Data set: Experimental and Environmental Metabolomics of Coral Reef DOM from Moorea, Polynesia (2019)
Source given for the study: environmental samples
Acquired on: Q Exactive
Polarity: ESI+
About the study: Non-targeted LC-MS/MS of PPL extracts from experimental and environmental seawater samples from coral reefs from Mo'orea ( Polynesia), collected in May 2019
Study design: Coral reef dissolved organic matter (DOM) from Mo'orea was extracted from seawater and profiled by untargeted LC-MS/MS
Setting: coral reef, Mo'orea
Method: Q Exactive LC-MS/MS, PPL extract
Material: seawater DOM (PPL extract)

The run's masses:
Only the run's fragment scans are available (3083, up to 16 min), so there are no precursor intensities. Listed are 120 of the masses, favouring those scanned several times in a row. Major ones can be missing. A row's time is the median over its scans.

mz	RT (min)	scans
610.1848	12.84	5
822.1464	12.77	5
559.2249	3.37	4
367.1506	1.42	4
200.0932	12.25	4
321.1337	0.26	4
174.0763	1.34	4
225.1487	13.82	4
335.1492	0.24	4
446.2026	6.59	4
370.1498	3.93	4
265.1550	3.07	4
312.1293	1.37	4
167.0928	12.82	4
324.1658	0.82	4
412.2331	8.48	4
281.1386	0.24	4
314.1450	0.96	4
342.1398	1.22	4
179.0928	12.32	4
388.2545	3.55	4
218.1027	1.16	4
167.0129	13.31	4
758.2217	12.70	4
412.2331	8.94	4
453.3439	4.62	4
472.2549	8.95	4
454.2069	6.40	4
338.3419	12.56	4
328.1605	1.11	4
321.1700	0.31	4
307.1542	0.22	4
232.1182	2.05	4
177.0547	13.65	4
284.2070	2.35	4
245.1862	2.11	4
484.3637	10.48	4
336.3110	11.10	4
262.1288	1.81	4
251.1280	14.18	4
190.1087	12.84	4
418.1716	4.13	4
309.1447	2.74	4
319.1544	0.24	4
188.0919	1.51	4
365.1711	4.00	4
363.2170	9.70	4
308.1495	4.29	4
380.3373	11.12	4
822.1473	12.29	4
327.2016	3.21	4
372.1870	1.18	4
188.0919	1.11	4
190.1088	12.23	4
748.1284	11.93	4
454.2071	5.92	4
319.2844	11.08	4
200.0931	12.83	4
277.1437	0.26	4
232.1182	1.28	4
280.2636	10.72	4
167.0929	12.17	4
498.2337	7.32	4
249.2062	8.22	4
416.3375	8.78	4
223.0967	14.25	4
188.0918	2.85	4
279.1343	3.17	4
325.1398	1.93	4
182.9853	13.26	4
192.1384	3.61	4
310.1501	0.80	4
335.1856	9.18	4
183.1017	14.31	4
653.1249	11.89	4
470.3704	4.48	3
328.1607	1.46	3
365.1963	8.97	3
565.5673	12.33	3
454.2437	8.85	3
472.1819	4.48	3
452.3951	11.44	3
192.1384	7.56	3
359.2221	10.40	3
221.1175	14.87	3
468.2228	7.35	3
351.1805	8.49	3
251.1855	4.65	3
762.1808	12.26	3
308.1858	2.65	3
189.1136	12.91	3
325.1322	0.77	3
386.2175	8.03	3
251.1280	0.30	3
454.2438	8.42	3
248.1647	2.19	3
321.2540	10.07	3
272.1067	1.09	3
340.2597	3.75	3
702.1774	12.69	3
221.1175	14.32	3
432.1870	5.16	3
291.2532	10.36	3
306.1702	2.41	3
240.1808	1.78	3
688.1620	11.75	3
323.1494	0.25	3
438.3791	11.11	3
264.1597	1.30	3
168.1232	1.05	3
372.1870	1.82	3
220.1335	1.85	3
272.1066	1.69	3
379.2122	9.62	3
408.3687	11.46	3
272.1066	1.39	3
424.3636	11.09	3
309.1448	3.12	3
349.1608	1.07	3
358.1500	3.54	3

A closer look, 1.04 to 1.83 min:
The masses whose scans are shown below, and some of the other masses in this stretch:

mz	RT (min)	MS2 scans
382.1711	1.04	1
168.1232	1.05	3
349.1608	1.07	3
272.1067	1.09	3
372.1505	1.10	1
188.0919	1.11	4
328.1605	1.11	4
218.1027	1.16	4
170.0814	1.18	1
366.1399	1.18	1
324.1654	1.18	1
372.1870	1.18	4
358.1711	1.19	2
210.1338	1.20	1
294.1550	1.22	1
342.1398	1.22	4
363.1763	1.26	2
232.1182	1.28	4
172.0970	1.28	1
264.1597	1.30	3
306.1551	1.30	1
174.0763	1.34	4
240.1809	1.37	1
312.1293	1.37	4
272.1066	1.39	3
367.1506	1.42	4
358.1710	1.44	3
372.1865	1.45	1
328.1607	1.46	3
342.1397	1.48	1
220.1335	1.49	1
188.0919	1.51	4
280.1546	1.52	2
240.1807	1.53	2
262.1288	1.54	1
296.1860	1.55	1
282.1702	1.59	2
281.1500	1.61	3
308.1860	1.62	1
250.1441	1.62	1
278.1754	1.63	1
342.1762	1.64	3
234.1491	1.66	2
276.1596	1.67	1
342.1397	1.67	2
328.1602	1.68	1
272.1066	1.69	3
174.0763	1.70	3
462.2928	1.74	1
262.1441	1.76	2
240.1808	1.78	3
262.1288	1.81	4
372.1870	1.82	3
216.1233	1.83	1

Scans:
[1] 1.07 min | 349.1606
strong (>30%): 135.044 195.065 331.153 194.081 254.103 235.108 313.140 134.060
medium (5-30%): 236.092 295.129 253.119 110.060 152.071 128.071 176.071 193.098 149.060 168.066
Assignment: Ion C14H25N2O8+, likely [M+H]+ of C14H24N2O8; structure open. (p = 0.91).
Assigned peaks:
  110.060 C6H8NO+
  128.071 C6H10NO2+
  134.060 C8H8NO+
  135.044 C8H7O2+
  149.060 C9H9O2+
  152.071 C8H10NO2+ (loss of C6H15NO6)
  168.066 C8H10NO3+ (loss of C6H15NO5)
  176.071 C10H10NO2+
  235.108 C12H15N2O3+
  236.092 C12H14NO4+
  253.119 C12H17N2O4+
  254.103 C12H16NO5+
  295.129 C14H19N2O5+ (loss of 3 H2O)
  313.140 C14H21N2O6+ (loss of 2 H2O)

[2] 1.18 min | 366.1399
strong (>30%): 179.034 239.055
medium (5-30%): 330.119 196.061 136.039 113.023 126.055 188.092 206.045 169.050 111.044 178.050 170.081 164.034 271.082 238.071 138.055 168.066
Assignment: Ion C14H24NO10+, likely [M+H]+ of C14H23NO10; structure open. (p = 0.96).
Assigned peaks:
  111.044 C6H7O2+
  113.023 C5H5O3+
  126.055 C6H8NO2+
  136.039 C7H6NO2+
  138.055 C7H8NO2+
  164.034 C8H6NO3+
  168.066 C8H10NO3+ (loss of C6H14O7)
  169.050 C8H9O4+ (loss of C6H15NO6)
  170.081 C8H12NO3+ (loss of C6H12O7)
  178.050 C9H8NO3+
  179.034 C9H7O4+
  188.092 C8H14NO4+ (loss of C6H10O6)
  196.061 C9H10NO4+
  238.071 C11H12NO5+
  239.055 C11H11O6+
  271.082 C12H15O7+
  330.119 C14H20NO8+ (loss of 2 H2O)

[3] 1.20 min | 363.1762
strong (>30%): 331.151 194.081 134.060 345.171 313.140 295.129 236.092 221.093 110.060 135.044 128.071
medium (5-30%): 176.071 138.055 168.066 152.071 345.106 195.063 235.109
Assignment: Ion C15H27N2O8+, likely [M+H]+ of C15H26N2O8; structure open. (p = 0.93). Likely class: Organooxygen compounds.
Assigned peaks:
  110.060 C6H8NO+
  128.071 C6H10NO2+
  134.060 C8H8NO+
  135.044 C8H7O2+
  138.055 C7H8NO2+
  152.071 C8H10NO2+
  168.066 C8H10NO3+ (loss of C7H17NO5)
  176.071 C10H10NO2+
  194.081 C10H12NO3+
  236.092 C12H14NO4+
  295.129 C14H19N2O5+
  313.140 C14H21N2O6+
  331.151 C14H23N2O7+ (loss of CH4O)

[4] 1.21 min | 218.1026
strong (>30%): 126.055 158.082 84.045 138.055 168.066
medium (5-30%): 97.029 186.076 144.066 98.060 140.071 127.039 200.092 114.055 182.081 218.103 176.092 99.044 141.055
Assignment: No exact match. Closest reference: N-acetylglucosamine, CC(=O)NC1C(O)OC(CO)C(O)C1O ([M+H-H2O]+ 204.0866), shifted by +14.0157 (+CH2). That gives C9H16NO5+. The scaffold is a hypothesis.
Assigned peaks:
  84.045 C4H6NO+ (loss of C5H10O4)
  97.029 C5H5O2+ (loss of C4H11NO3)
  98.060 C5H8NO+ (loss of C4H8O4)
  99.044 C5H7O2+ (loss of C4H9NO3)
  114.055 C5H8NO2+ (loss of C4H8O3)
  126.055 C6H8NO2+ (loss of C3H8O3)
  127.039 C6H7O3+ (loss of C3H9NO2)
  138.055 C7H8NO2+
  140.071 C7H10NO2+ (loss of C2H6O3)
  141.055 C7H9O3+ (loss of C2H7NO2)
  144.066 C6H10NO3+ (loss of C3H6O2)
  158.082 C7H12NO3+ (loss of C2H4O2)
  168.066 C8H10NO3+
  176.092 C7H14NO4+ (loss of C2H2O)
  182.081 C9H12NO3+ (loss of 2 H2O)
  186.076 C8H12NO4+ (loss of CH4O)
  200.092 C9H14NO4+ (loss of H2O)
  218.103 C9H16NO5+ precursor

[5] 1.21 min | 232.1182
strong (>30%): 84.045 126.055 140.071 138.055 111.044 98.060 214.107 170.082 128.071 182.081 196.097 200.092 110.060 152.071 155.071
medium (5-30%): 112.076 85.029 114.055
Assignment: Composition C10H18NO5+; not identified further. (p = 1.00).
Assigned peaks:
  84.045 C4H6NO+ (loss of C6H12O4)
  85.029 C4H5O2+ (loss of C6H13NO3)
  98.060 C5H8NO+ (loss of C5H10O4)
  110.060 C6H8NO+ (loss of C4H10O4)
  111.044 C6H7O2+ (loss of C4H11NO3)
  112.076 C6H10NO+ (loss of C4H8O4)
  114.055 C5H8NO2+ (loss of C5H10O3)
  126.055 C6H8NO2+ (loss of C4H10O3)
  128.071 C6H10NO2+ (loss of C4H8O3)
  138.055 C7H8NO2+
  140.071 C7H10NO2+ (loss of C3H8O3)
  152.071 C8H10NO2+
  155.071 C8H11O3+ (loss of C2H7NO2)
  170.082 C8H12NO3+ (loss of C2H6O2)
  182.081 C9H12NO3+
  196.097 C10H14NO3+ (loss of 2 H2O)
  200.092 C9H14NO4+ (loss of CH4O)
  214.107 C10H16NO4+ (loss of H2O)

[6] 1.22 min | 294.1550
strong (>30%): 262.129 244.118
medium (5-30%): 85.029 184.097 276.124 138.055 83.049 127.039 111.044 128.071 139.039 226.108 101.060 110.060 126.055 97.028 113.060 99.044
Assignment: Ion C12H24NO7+, likely [M+H]+ of C12H23NO7; structure open. (p = 0.88).
Assigned peaks:
  83.049 C5H7O+
  85.029 C4H5O2+
  97.028 C5H5O2+
  99.044 C5H7O2+ (loss of C7H17NO5)
  101.060 C5H9O2+ (loss of C7H15NO5)
  110.060 C6H8NO+
  111.044 C6H7O2+
  113.060 C6H9O2+ (loss of C6H15NO5)
  126.055 C6H8NO2+
  127.039 C6H7O3+
  128.071 C6H10NO2+ (loss of C6H14O5)
  138.055 C7H8NO2+
  139.039 C7H7O3+
  184.097 C9H14NO3+
  226.108 C11H16NO4+
  244.118 C11H18NO5+
  262.129 C11H20NO6+ (loss of CH4O)

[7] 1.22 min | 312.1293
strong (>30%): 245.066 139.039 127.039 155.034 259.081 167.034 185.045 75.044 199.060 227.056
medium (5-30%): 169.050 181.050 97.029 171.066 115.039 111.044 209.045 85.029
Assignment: Composition C11H22NO9+; not identified further. (p = 0.99).
Assigned peaks:
  75.044 C3H7O2+
  85.029 C4H5O2+
  97.029 C5H5O2+
  111.044 C6H7O2+
  115.039 C5H7O3+ (loss of C6H15NO6)
  127.039 C6H7O3+
  139.039 C7H7O3+
  155.034 C7H7O4+
  167.034 C8H7O4+
  169.050 C8H9O4+
  171.066 C8H11O4+
  181.050 C9H9O4+
  185.045 C8H9O5+
  199.060 C9H11O5+
  209.045 C10H9O5+
  227.056 C10H11O6+
  245.066 C10H13O7+
  259.081 C11H15O7+ (loss of 2 H2O + NH3)

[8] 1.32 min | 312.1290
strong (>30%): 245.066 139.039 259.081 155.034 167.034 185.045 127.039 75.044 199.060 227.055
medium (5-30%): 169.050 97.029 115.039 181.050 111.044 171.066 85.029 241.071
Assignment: Ion C11H22NO9+, likely [M+NH4]+ of C11H18O9; structure open. (p = 0.99).
Assigned peaks:
  75.044 C3H7O2+
  85.029 C4H5O2+
  97.029 C5H5O2+
  111.044 C6H7O2+
  115.039 C5H7O3+ (loss of C6H15NO6)
  127.039 C6H7O3+
  139.039 C7H7O3+
  155.034 C7H7O4+
  167.034 C8H7O4+
  169.050 C8H9O4+
  171.066 C8H11O4+
  181.050 C9H9O4+
  185.045 C8H9O5+
  199.060 C9H11O5+
  227.055 C10H11O6+
  241.071 C11H13O6+
  245.066 C10H13O7+
  259.081 C11H15O7+ (loss of 2 H2O + NH3)

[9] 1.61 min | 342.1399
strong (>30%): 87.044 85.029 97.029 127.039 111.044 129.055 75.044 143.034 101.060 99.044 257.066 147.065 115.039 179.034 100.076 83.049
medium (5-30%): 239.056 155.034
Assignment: Composition C12H24NO10+; not identified further. (p = 0.98).
Assigned peaks:
  75.044 C3H7O2+
  83.049 C5H7O+
  85.029 C4H5O2+
  87.044 C4H7O2+
  97.029 C5H5O2+
  99.044 C5H7O2+
  101.060 C5H9O2+
  111.044 C6H7O2+
  115.039 C5H7O3+
  127.039 C6H7O3+
  129.055 C6H9O3+
  143.034 C6H7O4+
  147.065 C6H11O4+ (loss of C6H13NO6)
  155.034 C7H7O4+
  179.034 C9H7O4+
  239.056 C11H11O6+
  257.066 C11H13O7+

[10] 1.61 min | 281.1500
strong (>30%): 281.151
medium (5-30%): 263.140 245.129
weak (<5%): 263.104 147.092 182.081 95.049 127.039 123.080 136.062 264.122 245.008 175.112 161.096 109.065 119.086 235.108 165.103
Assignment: Ion formula probably C14H21N2O4+. (p = 0.54).
Assigned peaks:
  95.049 C6H7O+ (loss of C8H14N2O3)
  109.065 C7H9O+ (loss of C7H12N2O3)
  119.086 C9H11+ (loss of C5H10N2O4)
  123.080 C8H11O+ (loss of C6H10N2O3)
  127.039 C6H7O3+ (loss of C8H14N2O)
  147.092 C9H11N2+ (loss of C5H10O4)
  161.096 C11H13O+ (loss of C3H8N2O3)
  165.103 C9H13N2O+ (loss of C5H8O3)
  175.112 C12H15O+ (loss of C2H6N2O3)
  182.081 C9H12NO3+ (loss of C5H9NO)
  235.108 C12H15N2O3+ (loss of C2H6O)
  245.129 C14H17N2O2+ (loss of 2 H2O)
  263.140 C14H19N2O3+ (loss of H2O)
  264.122 C14H18NO4+ (loss of NH3)
  281.151 C14H21N2O4+ precursor

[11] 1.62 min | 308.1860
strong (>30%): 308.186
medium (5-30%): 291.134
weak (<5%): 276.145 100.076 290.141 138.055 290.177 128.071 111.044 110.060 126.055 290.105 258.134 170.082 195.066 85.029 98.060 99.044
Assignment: Ion formula probably C17H26NO4+. This ion alone may not settle the call. (p = 0.65).
Assigned peaks:
  85.029 C4H5O2+
  98.060 C5H8NO+
  99.044 C5H7O2+
  100.076 C5H10NO+
  110.060 C6H8NO+ (loss of C11H18O3)
  111.044 C6H7O2+ (loss of C11H19NO2)
  126.055 C6H8NO2+ (loss of C11H18O2)
  128.071 C6H10NO2+ (loss of C11H16O2)
  138.055 C7H8NO2+ (loss of C10H18O2)
  170.082 C8H12NO3+ (loss of C9H14O)
  195.066 C10H11O4+ (loss of C7H15N)
  308.186 C17H26NO4+ precursor

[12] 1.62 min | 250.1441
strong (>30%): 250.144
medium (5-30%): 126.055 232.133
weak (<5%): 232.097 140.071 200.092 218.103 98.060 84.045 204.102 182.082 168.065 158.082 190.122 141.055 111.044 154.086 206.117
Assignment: Composition C14H20NO3+; not identified further. (p = 0.99).
Assigned peaks:
  84.045 C4H6NO+ (loss of C10H14O2)
  98.060 C5H8NO+ (loss of C9H12O2)
  111.044 C6H7O2+ (loss of C8H13NO)
  126.055 C6H8NO2+ (loss of C8H12O)
  140.071 C7H10NO2+ (loss of C7H10O)
  141.055 C7H9O3+ (loss of C7H11N)
  154.086 C8H12NO2+ (loss of C6H8O)
  158.082 C7H12NO3+ (loss of C7H8)
  168.065 C8H10NO3+ (loss of C6H10)
  182.082 C9H12NO3+ (loss of C5H8)
  190.122 C12H16NO+ (loss of C2H4O2)
  204.102 C12H14NO2+ (loss of C2H6O)
  206.117 C12H16NO2+ (loss of C2H4O)
  232.133 C14H18NO2+ (loss of H2O)
  250.144 C14H20NO3+ precursor

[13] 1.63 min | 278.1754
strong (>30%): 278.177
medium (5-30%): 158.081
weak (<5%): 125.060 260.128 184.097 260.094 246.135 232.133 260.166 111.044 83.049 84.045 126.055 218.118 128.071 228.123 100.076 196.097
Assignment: Composition C16H24NO3+; not identified further. (p = 0.99).
Assigned peaks:
  83.049 C5H7O+ (loss of C11H17NO2)
  84.045 C4H6NO+ (loss of C12H18O2)
  100.076 C5H10NO+ (loss of C11H14O2)
  111.044 C6H7O2+ (loss of C10H17NO)
  125.060 C7H9O2+ (loss of C9H15NO)
  126.055 C6H8NO2+ (loss of C10H16O)
  128.071 C6H10NO2+ (loss of C10H14O)
  158.081 C7H12NO3+ (loss of C9H12)
  184.097 C9H14NO3+ (loss of C7H10)
  196.097 C10H14NO3+ (loss of C6H10)
  218.118 C13H16NO2+ (loss of C3H8O)
  232.133 C14H18NO2+ (loss of C2H6O)
  278.177 C16H24NO3+ precursor

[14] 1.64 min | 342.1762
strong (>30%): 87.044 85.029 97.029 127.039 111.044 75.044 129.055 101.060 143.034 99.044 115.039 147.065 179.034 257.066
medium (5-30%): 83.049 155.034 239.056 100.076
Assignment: Composition C13H28NO9+; not identified further. (p = 0.96). Likely class: Organooxygen compounds.
Assigned peaks:
  75.044 C3H7O2+
  83.049 C5H7O+
  85.029 C4H5O2+
  87.044 C4H7O2+
  97.029 C5H5O2+
  99.044 C5H7O2+
  101.060 C5H9O2+
  111.044 C6H7O2+
  115.039 C5H7O3+
  127.039 C6H7O3+
  129.055 C6H9O3+
  143.034 C6H7O4+
  147.065 C6H11O4+ (loss of C7H17NO5)
  155.034 C7H7O4+
  179.034 C9H7O4+

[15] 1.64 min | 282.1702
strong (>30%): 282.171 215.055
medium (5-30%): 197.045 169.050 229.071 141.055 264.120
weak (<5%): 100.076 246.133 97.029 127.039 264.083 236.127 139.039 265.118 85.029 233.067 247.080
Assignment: Composition C15H24NO4+; not identified further. A better scan would help confirm this.

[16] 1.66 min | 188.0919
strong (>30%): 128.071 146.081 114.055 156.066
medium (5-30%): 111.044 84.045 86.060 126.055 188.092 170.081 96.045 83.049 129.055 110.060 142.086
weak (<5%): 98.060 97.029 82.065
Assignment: Composition C8H14NO4+; not identified further. (p = 1.00). Likely class: Organooxygen compounds.
Assigned peaks:
  83.049 C5H7O+ (loss of C3H7NO3)
  84.045 C4H6NO+ (loss of C4H8O3)
  86.060 C4H8NO+ (loss of C4H6O3)
  96.045 C5H6NO+ (loss of C3H8O3)
  97.029 C5H5O2+ (loss of C3H9NO2)
  98.060 C5H8NO+ (loss of C3H6O3)
  110.060 C6H8NO+ (loss of C2H6O3)
  111.044 C6H7O2+ (loss of C2H7NO2)
  114.055 C5H8NO2+ (loss of C3H6O2)
  126.055 C6H8NO2+ (loss of C2H6O2)
  128.071 C6H10NO2+ (loss of C2H4O2)
  129.055 C6H9O3+ (loss of C2H5NO)
  142.086 C7H12NO2+ (loss of CH2O2)
  146.081 C6H12NO3+ (loss of C2H2O)
  156.066 C7H10NO3+ (loss of CH4O)
  170.081 C8H12NO3+ (loss of H2O)
  188.092 C8H14NO4+ precursor

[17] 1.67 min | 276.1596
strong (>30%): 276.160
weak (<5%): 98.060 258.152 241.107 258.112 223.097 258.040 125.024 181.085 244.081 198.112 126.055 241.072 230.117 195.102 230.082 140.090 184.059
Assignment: Ion formula probably C16H22NO3+. (p = 0.86).
Assigned peaks:
  98.060 C5H8NO+ (loss of C11H14O2)
  125.024 C6H5O3+ (loss of C10H17N)
  126.055 C6H8NO2+ (loss of C10H14O)
  195.102 C11H15O3+ (loss of C5H7N)
  198.112 C10H16NO3+ (loss of C6H6)
  230.117 C14H16NO2+ (loss of C2H6O)
  276.160 C16H22NO3+ precursor

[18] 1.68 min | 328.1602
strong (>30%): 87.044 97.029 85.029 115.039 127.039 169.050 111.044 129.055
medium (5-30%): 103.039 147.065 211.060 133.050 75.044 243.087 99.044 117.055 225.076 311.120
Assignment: Ion C12H26NO9+, likely [M+NH4]+ of C12H22O9; structure open. (p = 0.98). Likely class: Organooxygen compounds.
Assigned peaks:
  75.044 C3H7O2+
  85.029 C4H5O2+
  87.044 C4H7O2+
  97.029 C5H5O2+
  99.044 C5H7O2+
  103.039 C4H7O3+
  111.044 C6H7O2+
  115.039 C5H7O3+
  117.055 C5H9O3+
  127.039 C6H7O3+
  129.055 C6H9O3+
  133.050 C5H9O4+ (loss of C7H17NO5)
  147.065 C6H11O4+ (loss of C6H15NO5)
  169.050 C8H9O4+
  211.060 C10H11O5+
  225.076 C11H13O5+
  243.087 C11H15O6+

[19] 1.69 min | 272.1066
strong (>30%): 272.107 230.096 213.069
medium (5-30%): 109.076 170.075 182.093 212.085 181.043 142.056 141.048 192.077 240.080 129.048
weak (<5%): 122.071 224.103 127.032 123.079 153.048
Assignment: Ion C11H18N3O3S+, likely [M+H]+ of C11H17N3O3S; structure open. (p = 0.99). Likely class: Carboxylic acids and derivatives.
Assigned peaks:
  109.076 C6H9N2+ (loss of C5H9NO3S)
  122.071 C6H8N3+ (loss of C5H10O3S)
  127.032 C5H7N2S+ (loss of C6H11NO3)
  129.048 C5H9N2S+ (loss of C6H9NO3)
  141.048 C6H9N2S+ (loss of C5H9NO3)
  153.048 C7H9N2S+ (loss of C4H9NO3)
  170.075 C7H12N3S+ (loss of C4H6O3)
  181.043 C8H9N2OS+ (loss of C3H9NO2)
  182.093 C8H12N3O2+ (loss of C3H6OS)
  192.077 C9H10N3O2+
  212.085 C9H14N3OS+ (loss of C2H4O2)
  213.069 C9H13N2O2S+ (loss of C2H5NO)
  224.103 C10H14N3O3+ (loss of CH4S)
  230.096 C9H16N3O2S+ (loss of C2H2O)
  240.080 C10H14N3O2S+ (loss of CH4O)
  272.107 C11H18N3O3S+ precursor
Candidates for C11H17N3O3S [M+H]+, with the chance of each:
  COC(=O)C(Cc1c(SC)ncn1C)NC(C)=O (in silico) 0.11
  not listed 0.89

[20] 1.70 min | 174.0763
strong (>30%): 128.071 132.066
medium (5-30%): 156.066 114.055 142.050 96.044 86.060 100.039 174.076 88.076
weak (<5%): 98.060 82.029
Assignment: Ion C7H12NO4+, likely [M+H]+ of C7H11NO4; structure open. (p = 1.00). Likely class: Carboxylic acids and derivatives.
Assigned peaks:
  86.060 C4H8NO+ (loss of C3H4O3)
  88.076 C4H10NO+ (loss of C3H2O3)
  96.044 C5H6NO+ (loss of C2H6O3)
  100.039 C4H6NO2+ (loss of C3H6O2)
  114.055 C5H8NO2+ (loss of C2H4O2)
  128.071 C6H10NO2+ (loss of CH2O2)
  132.066 C5H10NO3+ (loss of C2H2O)
  142.050 C6H8NO3+ (loss of CH4O)
  156.066 C7H10NO3+ (loss of H2O)
  174.076 C7H12NO4+ precursor

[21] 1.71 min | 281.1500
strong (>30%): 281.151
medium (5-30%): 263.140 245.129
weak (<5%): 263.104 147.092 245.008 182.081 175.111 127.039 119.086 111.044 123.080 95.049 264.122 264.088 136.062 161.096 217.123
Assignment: Ion formula probably C14H21N2O4+. (p = 0.54).
Assigned peaks:
  95.049 C6H7O+ (loss of C8H14N2O3)
  111.044 C6H7O2+ (loss of C8H14N2O2)
  119.086 C9H11+ (loss of C5H10N2O4)
  123.080 C8H11O+ (loss of C6H10N2O3)
  127.039 C6H7O3+ (loss of C8H14N2O)
  147.092 C9H11N2+ (loss of C5H10O4)
  161.096 C11H13O+ (loss of C3H8N2O3)
  175.111 C12H15O+ (loss of C2H6N2O3)
  182.081 C9H12NO3+ (loss of C5H9NO)
  245.129 C14H17N2O2+ (loss of 2 H2O)
  263.140 C14H19N2O3+ (loss of H2O)
  281.151 C14H21N2O4+ precursor

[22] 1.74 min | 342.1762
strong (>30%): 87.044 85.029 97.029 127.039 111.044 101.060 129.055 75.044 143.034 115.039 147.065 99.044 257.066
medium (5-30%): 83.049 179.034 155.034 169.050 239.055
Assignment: Ion C13H28NO9+, likely [M+NH4]+ of C13H24O9; structure open. (p = 0.93). Likely class: Organooxygen compounds.
Assigned peaks:
  75.044 C3H7O2+
  83.049 C5H7O+
  85.029 C4H5O2+
  87.044 C4H7O2+
  97.029 C5H5O2+
  99.044 C5H7O2+
  101.060 C5H9O2+
  111.044 C6H7O2+
  115.039 C5H7O3+
  127.039 C6H7O3+
  129.055 C6H9O3+
  143.034 C6H7O4+
  147.065 C6H11O4+ (loss of C7H17NO5)
  155.034 C7H7O4+
  169.050 C8H9O4+
  179.034 C9H7O4+

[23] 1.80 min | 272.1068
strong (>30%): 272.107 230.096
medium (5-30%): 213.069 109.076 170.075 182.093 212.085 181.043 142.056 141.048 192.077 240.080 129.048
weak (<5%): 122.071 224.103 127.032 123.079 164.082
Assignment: Ion C11H18N3O3S+, likely [M+H]+ of C11H17N3O3S; structure open. (p = 0.99). Likely class: Carboxylic acids and derivatives.
Assigned peaks:
  109.076 C6H9N2+ (loss of C5H9NO3S)
  122.071 C6H8N3+ (loss of C5H10O3S)
  127.032 C5H7N2S+ (loss of C6H11NO3)
  129.048 C5H9N2S+ (loss of C6H9NO3)
  141.048 C6H9N2S+ (loss of C5H9NO3)
  164.082 C8H10N3O+ (loss of C3H8O2S)
  170.075 C7H12N3S+ (loss of C4H6O3)
  181.043 C8H9N2OS+ (loss of C3H9NO2)
  182.093 C8H12N3O2+ (loss of C3H6OS)
  192.077 C9H10N3O2+
  212.085 C9H14N3OS+ (loss of C2H4O2)
  213.069 C9H13N2O2S+ (loss of C2H5NO)
  224.103 C10H14N3O3+ (loss of CH4S)
  230.096 C9H16N3O2S+ (loss of C2H2O)
  240.080 C10H14N3O2S+ (loss of CH4O)
  272.107 C11H18N3O3S+ precursor
Candidates for C11H17N3O3S [M+H]+, with the chance of each:
  COC(=O)C(Cc1c(SC)ncn1C)NC(C)=O (in silico) 0.11
  not listed 0.89

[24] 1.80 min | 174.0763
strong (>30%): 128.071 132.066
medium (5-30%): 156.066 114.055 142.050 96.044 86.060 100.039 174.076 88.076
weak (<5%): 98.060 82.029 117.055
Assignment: Ion C7H12NO4+, likely [M+H]+ of C7H11NO4; structure open. (p = 1.00). Likely class: Carboxylic acids and derivatives.
Assigned peaks:
  86.060 C4H8NO+ (loss of C3H4O3)
  88.076 C4H10NO+ (loss of C3H2O3)
  96.044 C5H6NO+ (loss of C2H6O3)
  100.039 C4H6NO2+ (loss of C3H6O2)
  114.055 C5H8NO2+ (loss of C2H4O2)
  128.071 C6H10NO2+ (loss of CH2O2)
  132.066 C5H10NO3+ (loss of C2H2O)
  142.050 C6H8NO3+ (loss of CH4O)
  156.066 C7H10NO3+ (loss of H2O)
  174.076 C7H12NO4+ precursor

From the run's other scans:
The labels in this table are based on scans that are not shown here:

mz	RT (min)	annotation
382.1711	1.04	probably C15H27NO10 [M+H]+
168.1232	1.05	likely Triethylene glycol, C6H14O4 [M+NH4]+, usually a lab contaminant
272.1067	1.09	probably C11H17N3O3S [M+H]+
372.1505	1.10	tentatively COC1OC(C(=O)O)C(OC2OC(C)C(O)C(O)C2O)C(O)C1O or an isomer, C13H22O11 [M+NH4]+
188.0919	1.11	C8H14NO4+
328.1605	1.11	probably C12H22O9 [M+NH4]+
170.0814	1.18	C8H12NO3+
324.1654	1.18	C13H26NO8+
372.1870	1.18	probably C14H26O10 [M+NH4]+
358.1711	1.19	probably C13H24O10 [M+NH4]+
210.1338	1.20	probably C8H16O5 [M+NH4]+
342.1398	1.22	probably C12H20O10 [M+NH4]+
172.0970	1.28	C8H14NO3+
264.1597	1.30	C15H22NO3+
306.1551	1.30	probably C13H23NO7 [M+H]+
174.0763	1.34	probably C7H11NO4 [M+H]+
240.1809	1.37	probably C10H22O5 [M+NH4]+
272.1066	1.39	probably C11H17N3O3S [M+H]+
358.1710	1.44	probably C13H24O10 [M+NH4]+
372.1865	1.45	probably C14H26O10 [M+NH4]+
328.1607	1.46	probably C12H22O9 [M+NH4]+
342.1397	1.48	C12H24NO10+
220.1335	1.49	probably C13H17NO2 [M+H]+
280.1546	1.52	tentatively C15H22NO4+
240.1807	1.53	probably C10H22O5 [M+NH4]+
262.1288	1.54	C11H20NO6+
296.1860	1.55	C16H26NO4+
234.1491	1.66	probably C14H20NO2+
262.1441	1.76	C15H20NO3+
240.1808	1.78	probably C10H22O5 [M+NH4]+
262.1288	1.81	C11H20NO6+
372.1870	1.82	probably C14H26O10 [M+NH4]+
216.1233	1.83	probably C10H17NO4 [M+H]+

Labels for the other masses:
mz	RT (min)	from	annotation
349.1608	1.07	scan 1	probably C14H24N2O8 [M+H]+
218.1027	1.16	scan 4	C9H16NO5+
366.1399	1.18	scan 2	probably C14H23NO10 [M+H]+
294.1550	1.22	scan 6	probably C12H23NO7 [M+H]+
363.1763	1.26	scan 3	probably C15H26N2O8 [M+H]+
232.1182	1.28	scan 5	C10H18NO5+
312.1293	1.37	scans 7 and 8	probably C11H18O9 [M+NH4]+
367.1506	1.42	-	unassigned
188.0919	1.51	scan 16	C8H14NO4+
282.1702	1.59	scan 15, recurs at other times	probably C15H24NO4+ (perhaps background, or a peak's tail)
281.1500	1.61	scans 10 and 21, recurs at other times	tentatively C14H21N2O4+ (perhaps background, or a peak's tail)
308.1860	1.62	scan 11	tentatively C17H26NO4+
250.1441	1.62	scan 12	C14H20NO3+
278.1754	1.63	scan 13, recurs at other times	C16H24NO3+ (perhaps background, or a peak's tail)
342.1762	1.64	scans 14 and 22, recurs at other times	probably C13H24O9 [M+NH4]+ (perhaps background, or a peak's tail)
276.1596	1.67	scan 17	tentatively C16H22NO3+
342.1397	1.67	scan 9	C12H24NO10+
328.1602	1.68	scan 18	probably C12H22O9 [M+NH4]+
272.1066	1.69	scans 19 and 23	probably C11H17N3O3S [M+H]+
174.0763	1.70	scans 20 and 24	probably C7H11NO4 [M+H]+
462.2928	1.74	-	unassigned